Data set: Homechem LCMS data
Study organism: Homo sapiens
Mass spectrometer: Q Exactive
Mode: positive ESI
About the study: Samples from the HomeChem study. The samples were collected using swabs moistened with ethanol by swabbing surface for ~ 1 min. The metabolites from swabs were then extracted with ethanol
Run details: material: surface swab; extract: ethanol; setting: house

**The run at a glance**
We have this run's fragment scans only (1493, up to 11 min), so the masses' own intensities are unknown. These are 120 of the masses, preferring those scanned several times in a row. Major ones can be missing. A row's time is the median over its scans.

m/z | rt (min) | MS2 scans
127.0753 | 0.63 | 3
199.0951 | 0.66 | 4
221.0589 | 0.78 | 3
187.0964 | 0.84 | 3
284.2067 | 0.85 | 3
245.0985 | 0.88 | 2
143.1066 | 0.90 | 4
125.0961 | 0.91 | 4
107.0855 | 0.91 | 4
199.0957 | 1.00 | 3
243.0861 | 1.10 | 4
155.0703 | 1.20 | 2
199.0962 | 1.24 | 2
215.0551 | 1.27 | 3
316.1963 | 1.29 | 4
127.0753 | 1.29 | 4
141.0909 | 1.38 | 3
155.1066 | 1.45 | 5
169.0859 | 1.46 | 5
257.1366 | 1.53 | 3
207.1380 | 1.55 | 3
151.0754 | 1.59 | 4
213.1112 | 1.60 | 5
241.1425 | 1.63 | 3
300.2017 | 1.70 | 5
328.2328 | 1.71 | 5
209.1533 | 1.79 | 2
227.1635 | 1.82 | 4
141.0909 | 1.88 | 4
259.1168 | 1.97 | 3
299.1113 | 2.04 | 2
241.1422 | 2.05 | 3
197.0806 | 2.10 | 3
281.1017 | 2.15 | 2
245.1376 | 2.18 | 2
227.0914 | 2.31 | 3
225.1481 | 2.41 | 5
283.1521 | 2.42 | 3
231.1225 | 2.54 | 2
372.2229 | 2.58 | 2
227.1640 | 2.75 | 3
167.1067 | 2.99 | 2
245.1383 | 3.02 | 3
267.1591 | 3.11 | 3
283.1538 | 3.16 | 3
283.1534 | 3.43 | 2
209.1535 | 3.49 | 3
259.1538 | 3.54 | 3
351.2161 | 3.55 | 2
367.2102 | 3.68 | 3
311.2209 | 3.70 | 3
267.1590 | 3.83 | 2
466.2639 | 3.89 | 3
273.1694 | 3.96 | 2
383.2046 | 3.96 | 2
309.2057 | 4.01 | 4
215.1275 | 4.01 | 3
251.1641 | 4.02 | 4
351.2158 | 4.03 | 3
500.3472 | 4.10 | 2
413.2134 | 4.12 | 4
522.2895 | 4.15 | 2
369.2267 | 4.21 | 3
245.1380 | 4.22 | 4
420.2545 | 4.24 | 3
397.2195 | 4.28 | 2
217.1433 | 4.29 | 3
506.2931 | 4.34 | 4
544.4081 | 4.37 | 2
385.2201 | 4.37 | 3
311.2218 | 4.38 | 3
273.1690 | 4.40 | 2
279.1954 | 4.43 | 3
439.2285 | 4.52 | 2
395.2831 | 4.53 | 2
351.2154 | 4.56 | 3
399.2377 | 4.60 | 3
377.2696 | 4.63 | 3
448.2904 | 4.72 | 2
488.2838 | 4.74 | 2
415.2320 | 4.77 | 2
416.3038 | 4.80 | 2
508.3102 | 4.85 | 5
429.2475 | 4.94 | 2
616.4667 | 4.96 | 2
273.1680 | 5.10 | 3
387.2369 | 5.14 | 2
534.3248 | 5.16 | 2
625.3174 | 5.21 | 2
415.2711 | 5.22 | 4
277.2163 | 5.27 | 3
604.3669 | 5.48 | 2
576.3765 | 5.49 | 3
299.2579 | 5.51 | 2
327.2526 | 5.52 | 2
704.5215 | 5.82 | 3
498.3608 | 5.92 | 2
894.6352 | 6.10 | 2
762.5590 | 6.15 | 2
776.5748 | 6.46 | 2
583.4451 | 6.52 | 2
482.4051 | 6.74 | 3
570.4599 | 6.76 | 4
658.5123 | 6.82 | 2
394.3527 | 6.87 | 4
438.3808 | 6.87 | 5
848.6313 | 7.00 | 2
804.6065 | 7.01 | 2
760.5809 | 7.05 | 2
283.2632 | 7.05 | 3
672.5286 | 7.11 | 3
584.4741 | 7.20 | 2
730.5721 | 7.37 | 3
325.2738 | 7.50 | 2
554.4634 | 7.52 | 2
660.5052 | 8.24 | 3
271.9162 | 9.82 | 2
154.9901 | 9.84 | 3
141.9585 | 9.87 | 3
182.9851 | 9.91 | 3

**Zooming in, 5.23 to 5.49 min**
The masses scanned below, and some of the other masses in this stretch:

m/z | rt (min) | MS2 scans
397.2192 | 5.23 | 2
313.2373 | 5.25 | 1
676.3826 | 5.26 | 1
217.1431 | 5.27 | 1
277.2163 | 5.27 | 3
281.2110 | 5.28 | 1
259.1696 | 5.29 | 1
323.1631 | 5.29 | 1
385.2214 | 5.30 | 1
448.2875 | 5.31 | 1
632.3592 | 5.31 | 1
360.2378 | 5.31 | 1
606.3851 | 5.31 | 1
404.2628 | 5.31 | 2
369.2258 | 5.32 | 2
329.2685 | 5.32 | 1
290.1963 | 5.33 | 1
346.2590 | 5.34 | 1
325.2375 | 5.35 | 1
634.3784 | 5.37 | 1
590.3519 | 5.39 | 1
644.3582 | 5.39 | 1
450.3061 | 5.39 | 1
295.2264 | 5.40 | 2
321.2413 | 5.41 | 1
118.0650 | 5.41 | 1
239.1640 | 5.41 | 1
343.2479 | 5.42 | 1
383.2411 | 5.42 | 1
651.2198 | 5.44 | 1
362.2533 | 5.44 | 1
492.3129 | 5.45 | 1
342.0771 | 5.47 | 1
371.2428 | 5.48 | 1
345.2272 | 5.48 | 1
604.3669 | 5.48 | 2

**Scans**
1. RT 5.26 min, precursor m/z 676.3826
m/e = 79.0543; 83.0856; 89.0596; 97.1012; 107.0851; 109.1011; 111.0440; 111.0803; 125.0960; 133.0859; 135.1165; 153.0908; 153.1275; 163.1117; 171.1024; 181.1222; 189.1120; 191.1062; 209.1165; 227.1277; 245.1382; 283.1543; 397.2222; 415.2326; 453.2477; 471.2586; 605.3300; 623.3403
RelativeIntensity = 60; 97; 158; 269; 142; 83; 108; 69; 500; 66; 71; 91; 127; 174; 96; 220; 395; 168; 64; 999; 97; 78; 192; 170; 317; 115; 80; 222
By mass alone: 163.1117 C11H15O+, 153.1275 C10H17O+, 135.1165 C10H15+, 133.0859 C6H13O3+, 125.0960 C8H13O+, 111.0803 C7H11O+, 111.0440 C6H7O2+, 109.1011 C8H13+, 107.0851 C8H11+, 97.1012 C7H13+, 89.0596 C4H9O2+, 83.0856 C6H11+, 79.0543 C6H7+. Commonly read as 89.0596 (polyethylene glycol unit), though other structures fit. Formula candidates: C33H59NO11P+ 0.32. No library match.

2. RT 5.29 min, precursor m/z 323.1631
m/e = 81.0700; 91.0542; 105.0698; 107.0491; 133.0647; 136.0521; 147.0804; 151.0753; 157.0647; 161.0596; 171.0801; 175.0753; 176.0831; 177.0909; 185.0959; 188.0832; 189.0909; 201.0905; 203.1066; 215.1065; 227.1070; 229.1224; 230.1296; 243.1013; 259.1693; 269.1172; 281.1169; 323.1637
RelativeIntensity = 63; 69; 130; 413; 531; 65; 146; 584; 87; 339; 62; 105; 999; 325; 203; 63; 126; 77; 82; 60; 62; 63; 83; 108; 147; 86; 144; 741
Mass differences fit C3H6 to 281.1169. Formula candidates: C21H23O3+ 0.56. If C21H23O3+: assigned ions: 281.1169 C18H17O3+, 269.1172 C17H17O3+, 243.1013 C15H15O3+, 229.1224 C15H17O2+, 227.1070 C15H15O2+, 215.1065 C14H15O2+, 203.1066 C13H15O2+, 201.0905 C13H13O2+, 189.0909 C12H13O2+, 185.0959 C13H13O+, 177.0909 C11H13O2+, 175.0753 C11H11O2+, 171.0801 C12H11O+, 161.0596 C10H9O2+, 157.0647 C11H9O+, 151.0753 C9H11O2+, 147.0804 C10H11O+, 133.0647 C9H9O+, 107.0491 C7H7O+, 105.0698 C8H9+, 91.0542 C7H7+, 81.0700 C6H9+. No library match.

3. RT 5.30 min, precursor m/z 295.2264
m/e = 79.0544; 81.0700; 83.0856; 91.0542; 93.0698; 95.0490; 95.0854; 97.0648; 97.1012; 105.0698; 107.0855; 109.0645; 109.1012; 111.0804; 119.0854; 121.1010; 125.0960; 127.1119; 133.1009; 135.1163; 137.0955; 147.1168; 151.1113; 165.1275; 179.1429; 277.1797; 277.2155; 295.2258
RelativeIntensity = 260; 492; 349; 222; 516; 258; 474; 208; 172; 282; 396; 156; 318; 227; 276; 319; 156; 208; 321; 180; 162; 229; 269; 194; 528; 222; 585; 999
C18H31O3+; most likely C18H30O3 as [M+H]+. No structure assigned. Likely class: Fatty Acyls.
Annotated peaks: 79.0544: C6H7+ | 81.0700: C6H9+ | 83.0856: C6H11+ | 91.0542: C7H7+ | 93.0698: C7H9+ | 95.0490: C6H7O+ | 95.0854: C7H11+ | 97.0648: C6H9O+ | 97.1012: C7H13+ | 105.0698: C8H9+ | 107.0855: C8H11+ | 109.0645: C7H9O+ | 109.1012: C8H13+ | 111.0804: C7H11O+ | 119.0854: C9H11+ | 121.1010: C9H13+ | 125.0960: C8H13O+ | 127.1119: C8H15O+ | 133.1009: C10H13+ | 135.1163: C10H15+ | 137.0955: C9H13O+ | 147.1168: C11H15+ | 151.1113: C10H15O+ | 165.1275: C11H17O+ | 179.1429: C12H19O+ | 277.2155: C18H29O2+ loss of H2O | 295.2258: precursor

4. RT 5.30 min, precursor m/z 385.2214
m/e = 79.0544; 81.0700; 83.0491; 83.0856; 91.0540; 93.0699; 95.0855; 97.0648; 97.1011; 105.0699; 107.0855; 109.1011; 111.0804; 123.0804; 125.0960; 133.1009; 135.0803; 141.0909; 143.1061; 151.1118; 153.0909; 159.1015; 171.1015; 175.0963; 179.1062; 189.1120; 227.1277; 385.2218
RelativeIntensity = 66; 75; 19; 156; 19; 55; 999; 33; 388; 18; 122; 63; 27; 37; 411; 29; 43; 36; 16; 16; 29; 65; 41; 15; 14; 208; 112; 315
Formula candidates: C20H33O7+ 0.84. If C20H33O7+: peaks explained: 227.1277 C12H19O4+, 189.1120 C9H17O4+, 171.1015 C9H15O3+, 159.1015 C8H15O3+, 135.0803 C9H11O+, 125.0960 C8H13O+, 109.1011 C8H13+, 107.0855 C8H11+, 97.1011 C7H13+, 95.0855 C7H11+, 93.0699 C7H9+, 83.0856 C6H11+, 81.0700 C6H9+, 79.0544 C6H7+. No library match.

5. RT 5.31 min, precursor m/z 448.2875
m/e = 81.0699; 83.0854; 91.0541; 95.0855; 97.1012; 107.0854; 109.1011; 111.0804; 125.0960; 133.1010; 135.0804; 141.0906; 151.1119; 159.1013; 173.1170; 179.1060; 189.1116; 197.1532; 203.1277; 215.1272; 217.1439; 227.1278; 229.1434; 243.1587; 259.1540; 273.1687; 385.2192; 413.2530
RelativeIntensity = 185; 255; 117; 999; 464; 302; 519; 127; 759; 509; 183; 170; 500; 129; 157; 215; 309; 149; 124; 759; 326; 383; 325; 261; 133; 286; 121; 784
By mass alone: 173.1170 C9H17O3+, 159.1013 C8H15O3+, 151.1119 C10H15O+, 141.0906 C8H13O2+, 135.0804 C9H11O+, 133.1010 C10H13+, 125.0960 C8H13O+, 111.0804 C7H11O+, 109.1011 C8H13+, 107.0854 C8H11+, 97.1012 C7H13+, 95.0855 C7H11+, 91.0541 C7H7+, 83.0854 C6H11+, 81.0699 C6H9+. No formula scored well. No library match.

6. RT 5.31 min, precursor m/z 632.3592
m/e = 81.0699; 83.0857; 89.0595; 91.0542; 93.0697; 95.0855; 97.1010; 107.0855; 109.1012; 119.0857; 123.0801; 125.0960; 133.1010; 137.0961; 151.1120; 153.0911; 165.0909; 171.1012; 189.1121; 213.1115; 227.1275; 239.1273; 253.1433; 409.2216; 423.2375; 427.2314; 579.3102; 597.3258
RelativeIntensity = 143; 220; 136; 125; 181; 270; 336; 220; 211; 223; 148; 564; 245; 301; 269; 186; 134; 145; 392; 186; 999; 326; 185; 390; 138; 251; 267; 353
By mass alone: 171.1012 C9H15O3+, 153.0911 C9H13O2+, 151.1120 C10H15O+, 137.0961 C9H13O+, 133.1010 C10H13+, 125.0960 C8H13O+, 123.0801 C8H11O+, 119.0857 C9H11+, 109.1012 C8H13+, 107.0855 C8H11+, 97.1010 C7H13+, 95.0855 C7H11+, 93.0697 C7H9+, 91.0542 C7H7+, 89.0595 C4H9O2+, 83.0857 C6H11+, 81.0699 C6H9+. Formula candidates: C38H50NO7+ 0.30; C33H55NNaO7S+ 0.14; C35H54NO7S+ 0.13. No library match.

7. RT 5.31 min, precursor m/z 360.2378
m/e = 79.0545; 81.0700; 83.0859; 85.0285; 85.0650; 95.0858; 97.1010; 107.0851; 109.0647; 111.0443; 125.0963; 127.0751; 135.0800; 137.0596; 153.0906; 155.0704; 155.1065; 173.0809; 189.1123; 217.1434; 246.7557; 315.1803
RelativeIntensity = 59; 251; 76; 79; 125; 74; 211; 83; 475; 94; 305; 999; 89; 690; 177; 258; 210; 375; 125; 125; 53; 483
Tentative composition C18H34NO6+.
Annotated peaks: 79.0545: C6H7+ | 81.0700: C6H9+ | 83.0859: C6H11+ | 85.0285: C4H5O2+ | 85.0650: C5H9O+ | 95.0858: C7H11+ | 97.1010: C7H13+ | 107.0851: C8H11+ | 109.0647: C7H9O+ | 111.0443: C6H7O2+ | 125.0963: C8H13O+ | 127.0751: C7H11O2+ | 135.0800: C9H11O+ | 137.0596: C8H9O2+ | 153.0906: C9H13O2+ | 155.0704: C8H11O3+ | 155.1065: C9H15O2+ | 173.0809: C8H13O4+ | 189.1123: C9H17O4+ | 217.1434: C11H21O4+ | 315.1803: C16H27O6+ loss of C2H7N

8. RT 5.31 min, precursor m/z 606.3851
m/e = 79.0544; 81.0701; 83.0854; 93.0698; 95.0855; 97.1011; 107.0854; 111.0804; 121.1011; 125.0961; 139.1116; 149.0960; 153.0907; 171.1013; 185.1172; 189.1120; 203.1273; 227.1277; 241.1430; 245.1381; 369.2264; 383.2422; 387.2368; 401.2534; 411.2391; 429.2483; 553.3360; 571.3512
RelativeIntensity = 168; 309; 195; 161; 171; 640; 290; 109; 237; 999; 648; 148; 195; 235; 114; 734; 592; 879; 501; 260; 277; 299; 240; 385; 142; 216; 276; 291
Tentative composition C30H56NO11+.
Annotated peaks: 79.0544: C6H7+ | 81.0701: C6H9+ | 83.0854: C6H11+ | 93.0698: C7H9+ | 95.0855: C7H11+ | 97.1011: C7H13+ | 107.0854: C8H11+ | 111.0804: C7H11O+ | 121.1011: C9H13+ | 125.0961: C8H13O+ | 139.1116: C9H15O+ | 149.0960: C10H13O+ | 153.0907: C9H13O2+ | 171.1013: C9H15O3+ | 185.1172: C10H17O3+ | 189.1120: C9H17O4+ | 203.1273: C10H19O4+ | 227.1277: C12H19O4+ | 241.1430: C13H21O4+ | 245.1381: C12H21O5+ | 369.2264: C20H33O6+ | 383.2422: C21H35O6+ | 387.2368: C20H35O7+ | 401.2534: C21H37O7+ | 429.2483: C22H37O8+ | 553.3360: C30H49O9+ loss of 2 H2O + NH3

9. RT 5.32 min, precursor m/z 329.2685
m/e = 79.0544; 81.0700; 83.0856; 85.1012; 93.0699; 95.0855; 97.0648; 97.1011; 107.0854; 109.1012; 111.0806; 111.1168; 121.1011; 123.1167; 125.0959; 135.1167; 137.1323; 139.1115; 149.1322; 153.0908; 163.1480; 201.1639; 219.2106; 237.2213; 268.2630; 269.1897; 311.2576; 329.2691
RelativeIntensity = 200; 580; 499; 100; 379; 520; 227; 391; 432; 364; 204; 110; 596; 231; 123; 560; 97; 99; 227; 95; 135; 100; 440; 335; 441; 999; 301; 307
The ion is C19H37O4+. Likely class: Glycerolipids.
Annotated peaks: 79.0544: C6H7+ | 81.0700: C6H9+ | 83.0856: C6H11+ | 85.1012: C6H13+ | 93.0699: C7H9+ | 95.0855: C7H11+ | 97.0648: C6H9O+ | 97.1011: C7H13+ | 107.0854: C8H11+ | 109.1012: C8H13+ | 111.0806: C7H11O+ | 111.1168: C8H15+ | 121.1011: C9H13+ | 123.1167: C9H15+ | 125.0959: C8H13O+ | 135.1167: C10H15+ | 137.1323: C10H17+ | 139.1115: C9H15O+ | 149.1322: C11H17+ | 153.0908: C9H13O2+ | 163.1480: C12H19+ | 219.2106: C16H27+ | 237.2213: C16H29O+ loss of C3H8O3 | 311.2576: C19H35O3+ loss of H2O | 329.2691: precursor

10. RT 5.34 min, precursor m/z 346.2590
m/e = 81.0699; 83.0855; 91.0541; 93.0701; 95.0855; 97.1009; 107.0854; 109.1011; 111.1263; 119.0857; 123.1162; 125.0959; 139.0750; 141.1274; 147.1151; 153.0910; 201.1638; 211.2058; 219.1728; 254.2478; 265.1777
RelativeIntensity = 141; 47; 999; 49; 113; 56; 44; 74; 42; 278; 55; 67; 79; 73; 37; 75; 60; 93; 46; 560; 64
The ion is C18H36NO5+. A better scan would help confirm this.
Annotated peaks: 81.0699: C6H9+ | 83.0855: C6H11+ | 91.0541: C7H7+ | 93.0701: C7H9+ | 95.0855: C7H11+ | 97.1009: C7H13+ | 107.0854: C8H11+ | 109.1011: C8H13+ | 119.0857: C9H11+ | 123.1162: C9H15+ | 125.0959: C8H13O+ | 139.0750: C8H11O2+ | 141.1274: C9H17O+ | 153.0910: C9H13O2+ | 201.1638: C15H21+ | 211.2058: C14H27O+ | 254.2478: C16H32NO+ loss of C2H4O4

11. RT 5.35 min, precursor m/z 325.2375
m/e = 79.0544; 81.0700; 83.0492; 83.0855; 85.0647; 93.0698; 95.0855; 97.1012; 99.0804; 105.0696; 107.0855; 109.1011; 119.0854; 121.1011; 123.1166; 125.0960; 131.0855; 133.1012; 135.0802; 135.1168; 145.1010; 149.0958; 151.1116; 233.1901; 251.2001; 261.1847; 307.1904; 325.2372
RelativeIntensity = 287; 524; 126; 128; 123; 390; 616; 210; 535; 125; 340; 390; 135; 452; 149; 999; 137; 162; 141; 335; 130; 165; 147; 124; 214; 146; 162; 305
The ion is C19H33O4+. A better scan would help confirm this.
Annotated peaks: 79.0544: C6H7+ | 81.0700: C6H9+ | 83.0492: C5H7O+ | 83.0855: C6H11+ | 85.0647: C5H9O+ | 93.0698: C7H9+ | 95.0855: C7H11+ | 97.1012: C7H13+ | 99.0804: C6H11O+ | 105.0696: C8H9+ | 107.0855: C8H11+ | 109.1011: C8H13+ | 119.0854: C9H11+ | 121.1011: C9H13+ | 123.1166: C9H15+ | 125.0960: C8H13O+ | 131.0855: C10H11+ | 133.1012: C10H13+ | 135.0802: C9H11O+ | 135.1168: C10H15+ | 145.1010: C11H13+ | 149.0958: C10H13O+ | 151.1116: C10H15O+ | 233.1901: C16H25O+ loss of C3H8O3 | 251.2001: C16H27O2+ loss of C3H6O2 | 261.1847: C17H25O2+ | 325.2372: precursor

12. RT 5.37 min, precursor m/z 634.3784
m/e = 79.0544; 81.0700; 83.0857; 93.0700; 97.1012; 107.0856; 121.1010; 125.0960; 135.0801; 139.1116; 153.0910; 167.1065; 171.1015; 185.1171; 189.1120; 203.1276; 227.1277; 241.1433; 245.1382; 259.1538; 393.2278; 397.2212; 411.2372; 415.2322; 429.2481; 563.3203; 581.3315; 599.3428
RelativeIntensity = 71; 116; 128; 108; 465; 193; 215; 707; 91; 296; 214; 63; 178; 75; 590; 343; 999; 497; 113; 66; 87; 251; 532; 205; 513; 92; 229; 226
Tentative composition C31H56NO12+.
Annotated peaks: 79.0544: C6H7+ | 81.0700: C6H9+ | 83.0857: C6H11+ | 93.0700: C7H9+ | 97.1012: C7H13+ | 107.0856: C8H11+ | 121.1010: C9H13+ | 125.0960: C8H13O+ | 135.0801: C9H11O+ | 139.1116: C9H15O+ | 153.0910: C9H13O2+ | 167.1065: C10H15O2+ | 171.1015: C9H15O3+ | 185.1171: C10H17O3+ | 189.1120: C9H17O4+ | 203.1276: C10H19O4+ | 227.1277: C12H19O4+ | 241.1433: C13H21O4+ | 245.1382: C12H21O5+ | 259.1538: C13H23O5+ | 397.2212: C21H33O7+ | 411.2372: C22H35O7+ | 415.2322: C21H35O8+ | 429.2481: C22H37O8+ | 563.3203: C31H47O9+ | 581.3315: C31H49O10+ loss of 2 H2O + NH3 | 599.3428: C31H51O11+ loss of H2O + NH3

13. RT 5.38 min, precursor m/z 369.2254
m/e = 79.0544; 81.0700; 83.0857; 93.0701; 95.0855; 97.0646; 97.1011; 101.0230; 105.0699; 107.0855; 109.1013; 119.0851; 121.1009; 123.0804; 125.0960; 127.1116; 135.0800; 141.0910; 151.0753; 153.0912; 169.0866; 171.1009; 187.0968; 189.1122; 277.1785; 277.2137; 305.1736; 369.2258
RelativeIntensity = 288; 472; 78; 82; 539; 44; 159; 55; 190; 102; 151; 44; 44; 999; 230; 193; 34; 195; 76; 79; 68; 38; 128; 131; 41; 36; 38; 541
Tentative composition C20H33O6+. Another ion of the same compound would help confirm this.
Annotated peaks: 79.0544: C6H7+ | 81.0700: C6H9+ | 83.0857: C6H11+ | 93.0701: C7H9+ | 95.0855: C7H11+ | 97.0646: C6H9O+ | 97.1011: C7H13+ | 101.0230: C4H5O3+ | 105.0699: C8H9+ | 107.0855: C8H11+ | 109.1013: C8H13+ | 119.0851: C9H11+ | 121.1009: C9H13+ | 123.0804: C8H11O+ | 125.0960: C8H13O+ | 127.1116: C8H15O+ | 141.0910: C8H13O2+ | 151.0753: C9H11O2+ | 153.0912: C9H13O2+ | 169.0866: C9H13O3+ | 187.0968: C9H15O4+ | 189.1122: C9H17O4+ | 369.2258: precursor

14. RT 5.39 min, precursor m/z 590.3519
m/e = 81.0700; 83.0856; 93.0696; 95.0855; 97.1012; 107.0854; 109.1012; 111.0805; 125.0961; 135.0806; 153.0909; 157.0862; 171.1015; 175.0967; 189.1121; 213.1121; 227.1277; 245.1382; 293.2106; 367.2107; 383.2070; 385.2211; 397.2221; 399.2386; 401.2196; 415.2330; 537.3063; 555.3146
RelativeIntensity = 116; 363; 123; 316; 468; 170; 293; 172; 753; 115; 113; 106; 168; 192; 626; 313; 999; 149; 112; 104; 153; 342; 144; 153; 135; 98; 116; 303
Mass differences fit H2O + NH3 to 555.3146. By mass alone: 171.1015 C9H15O3+, 157.0862 C8H13O3+, 135.0806 C9H11O+, 125.0961 C8H13O+, 111.0805 C7H11O+, 109.1012 C8H13+, 107.0854 C8H11+, 97.1012 C7H13+, 95.0855 C7H11+, 93.0696 C7H9+, 83.0856 C6H11+, 81.0700 C6H9+. Formula candidates: C29H52NO11+ 0.38. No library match.

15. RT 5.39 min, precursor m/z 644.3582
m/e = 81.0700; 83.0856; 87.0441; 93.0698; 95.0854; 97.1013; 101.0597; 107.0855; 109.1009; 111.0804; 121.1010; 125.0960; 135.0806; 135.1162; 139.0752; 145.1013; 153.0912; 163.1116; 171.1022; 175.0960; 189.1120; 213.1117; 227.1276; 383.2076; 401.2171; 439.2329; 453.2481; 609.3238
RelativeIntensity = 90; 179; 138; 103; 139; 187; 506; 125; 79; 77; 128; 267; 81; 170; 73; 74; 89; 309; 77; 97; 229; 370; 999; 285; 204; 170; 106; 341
By mass alone: 171.1022 C9H15O3+, 163.1116 C11H15O+, 153.0912 C9H13O2+, 145.1013 C11H13+, 135.1162 C10H15+, 135.0806 C9H11O+, 125.0960 C8H13O+, 121.1010 C9H13+, 111.0804 C7H11O+, 109.1009 C8H13+, 107.0855 C8H11+, 101.0597 C5H9O2+, 97.1013 C7H13+, 95.0854 C7H11+, 93.0698 C7H9+, 87.0441 C4H7O2+, 83.0856 C6H11+, 81.0700 C6H9+. No formula scored well. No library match.

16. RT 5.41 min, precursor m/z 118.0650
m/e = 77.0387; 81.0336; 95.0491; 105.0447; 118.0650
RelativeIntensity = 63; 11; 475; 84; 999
Tentative composition C8H8N+.

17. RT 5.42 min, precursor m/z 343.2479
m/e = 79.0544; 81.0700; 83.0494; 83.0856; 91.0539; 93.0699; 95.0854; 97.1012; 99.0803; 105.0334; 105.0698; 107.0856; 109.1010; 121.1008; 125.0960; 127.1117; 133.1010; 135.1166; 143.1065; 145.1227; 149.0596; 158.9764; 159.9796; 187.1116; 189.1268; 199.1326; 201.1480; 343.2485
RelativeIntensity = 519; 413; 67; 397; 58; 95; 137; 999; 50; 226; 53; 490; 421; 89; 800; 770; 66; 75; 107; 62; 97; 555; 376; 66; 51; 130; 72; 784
C19H35O5+; most likely C19H34O5 as [M+H]+. No structure assigned. A better scan would help confirm this.
Annotated peaks: 79.0544: C6H7+ | 81.0700: C6H9+ | 83.0494: C5H7O+ | 83.0856: C6H11+ | 91.0539: C7H7+ | 93.0699: C7H9+ | 95.0854: C7H11+ | 97.1012: C7H13+ | 99.0803: C6H11O+ | 105.0334: C7H5O+ | 105.0698: C8H9+ | 107.0856: C8H11+ | 109.1010: C8H13+ | 121.1008: C9H13+ | 125.0960: C8H13O+ | 127.1117: C8H15O+ | 133.1010: C10H13+ | 135.1166: C10H15+ | 143.1065: C8H15O2+ | 145.1227: C8H17O2+ | 149.0596: C9H9O2+ | 187.1116: C13H15O+ | 199.1326: C11H19O3+ | 201.1480: C11H21O3+ | 343.2485: precursor

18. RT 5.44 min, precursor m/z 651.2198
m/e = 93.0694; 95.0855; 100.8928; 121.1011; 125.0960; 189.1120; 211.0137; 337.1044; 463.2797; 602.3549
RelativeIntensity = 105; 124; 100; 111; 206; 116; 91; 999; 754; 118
Tentative composition C36H36NaO10+.
Annotated peaks: 93.0694: C7H9+ | 95.0855: C7H11+ | 121.1011: C9H13+ | 125.0960: C8H13O+ | 189.1120: C9H17O4+ | 337.1044: C18H18NaO5+

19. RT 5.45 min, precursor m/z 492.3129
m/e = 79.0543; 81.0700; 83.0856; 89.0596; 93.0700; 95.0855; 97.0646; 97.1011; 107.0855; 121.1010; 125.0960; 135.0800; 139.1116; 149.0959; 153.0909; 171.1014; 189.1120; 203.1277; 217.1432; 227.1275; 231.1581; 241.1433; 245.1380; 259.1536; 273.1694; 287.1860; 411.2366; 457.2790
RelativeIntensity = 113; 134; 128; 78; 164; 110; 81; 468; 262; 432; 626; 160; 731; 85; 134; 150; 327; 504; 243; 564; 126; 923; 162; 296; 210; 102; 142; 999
By mass alone: 171.1014 C9H15O3+, 149.0959 C10H13O+, 139.1116 C9H15O+, 135.0800 C9H11O+, 125.0960 C8H13O+, 121.1010 C9H13+, 107.0855 C8H11+, 97.1011 C7H13+, 97.0646 C6H9O+, 95.0855 C7H11+, 93.0700 C7H9+, 89.0596 C4H9O2+, 83.0856 C6H11+, 81.0700 C6H9+, 79.0543 C6H7+. No formula scored well. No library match.

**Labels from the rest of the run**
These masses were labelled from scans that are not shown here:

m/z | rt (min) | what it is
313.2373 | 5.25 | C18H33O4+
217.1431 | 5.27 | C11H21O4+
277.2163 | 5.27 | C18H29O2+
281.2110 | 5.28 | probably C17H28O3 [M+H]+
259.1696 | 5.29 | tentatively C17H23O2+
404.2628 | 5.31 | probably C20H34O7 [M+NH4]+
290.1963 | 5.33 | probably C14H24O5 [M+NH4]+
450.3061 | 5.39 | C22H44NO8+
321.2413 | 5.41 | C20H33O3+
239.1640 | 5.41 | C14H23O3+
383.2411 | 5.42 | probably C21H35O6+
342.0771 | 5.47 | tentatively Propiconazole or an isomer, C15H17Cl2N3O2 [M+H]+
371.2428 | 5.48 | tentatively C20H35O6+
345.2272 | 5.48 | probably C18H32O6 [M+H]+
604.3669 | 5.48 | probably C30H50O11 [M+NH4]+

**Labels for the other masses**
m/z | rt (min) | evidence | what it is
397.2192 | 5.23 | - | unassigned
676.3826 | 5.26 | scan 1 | unassigned
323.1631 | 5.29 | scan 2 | unassigned
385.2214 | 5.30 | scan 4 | unassigned
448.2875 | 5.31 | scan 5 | unassigned
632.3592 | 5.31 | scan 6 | unassigned
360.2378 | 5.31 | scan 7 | tentatively C18H34NO6+
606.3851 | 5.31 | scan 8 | tentatively C30H56NO11+
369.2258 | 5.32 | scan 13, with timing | probably [M+H-H2O]+ of the molecule that gives 404.2628 (C20H34O7)
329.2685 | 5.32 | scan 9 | C19H37O4+
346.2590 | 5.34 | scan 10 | probably C18H36NO5+
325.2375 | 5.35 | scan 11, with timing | probably [M+H-H2O]+ of the molecule that gives 343.2479 (C19H34O5)
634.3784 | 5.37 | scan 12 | tentatively C31H56NO12+
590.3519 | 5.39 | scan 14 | unassigned
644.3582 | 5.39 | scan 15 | unassigned
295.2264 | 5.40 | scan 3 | probably C18H30O3 [M+H]+
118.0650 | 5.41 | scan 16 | tentatively C8H8N+
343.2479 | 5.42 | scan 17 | probably C19H34O5 [M+H]+
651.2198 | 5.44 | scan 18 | tentatively C36H36NaO10+
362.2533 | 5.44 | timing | probably [M+NH4]+ of the molecule that gives 345.2272 (C18H32O6)
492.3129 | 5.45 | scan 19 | unassigned

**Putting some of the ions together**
- At 5.31 min, 2 masses probably come from one molecule, C20H34O7: 404.2628 [M+NH4]+ and 369.2258 [M+H-H2O]+.
- At 5.42 min, 2 masses probably come from one molecule, C19H34O5: 343.2479 [M+H]+ and 325.2375 [M+H-H2O]+.
- At 5.48 min, 2 masses probably come from one molecule, C18H32O6: 345.2272 [M+H]+ and 362.2533 [M+NH4]+.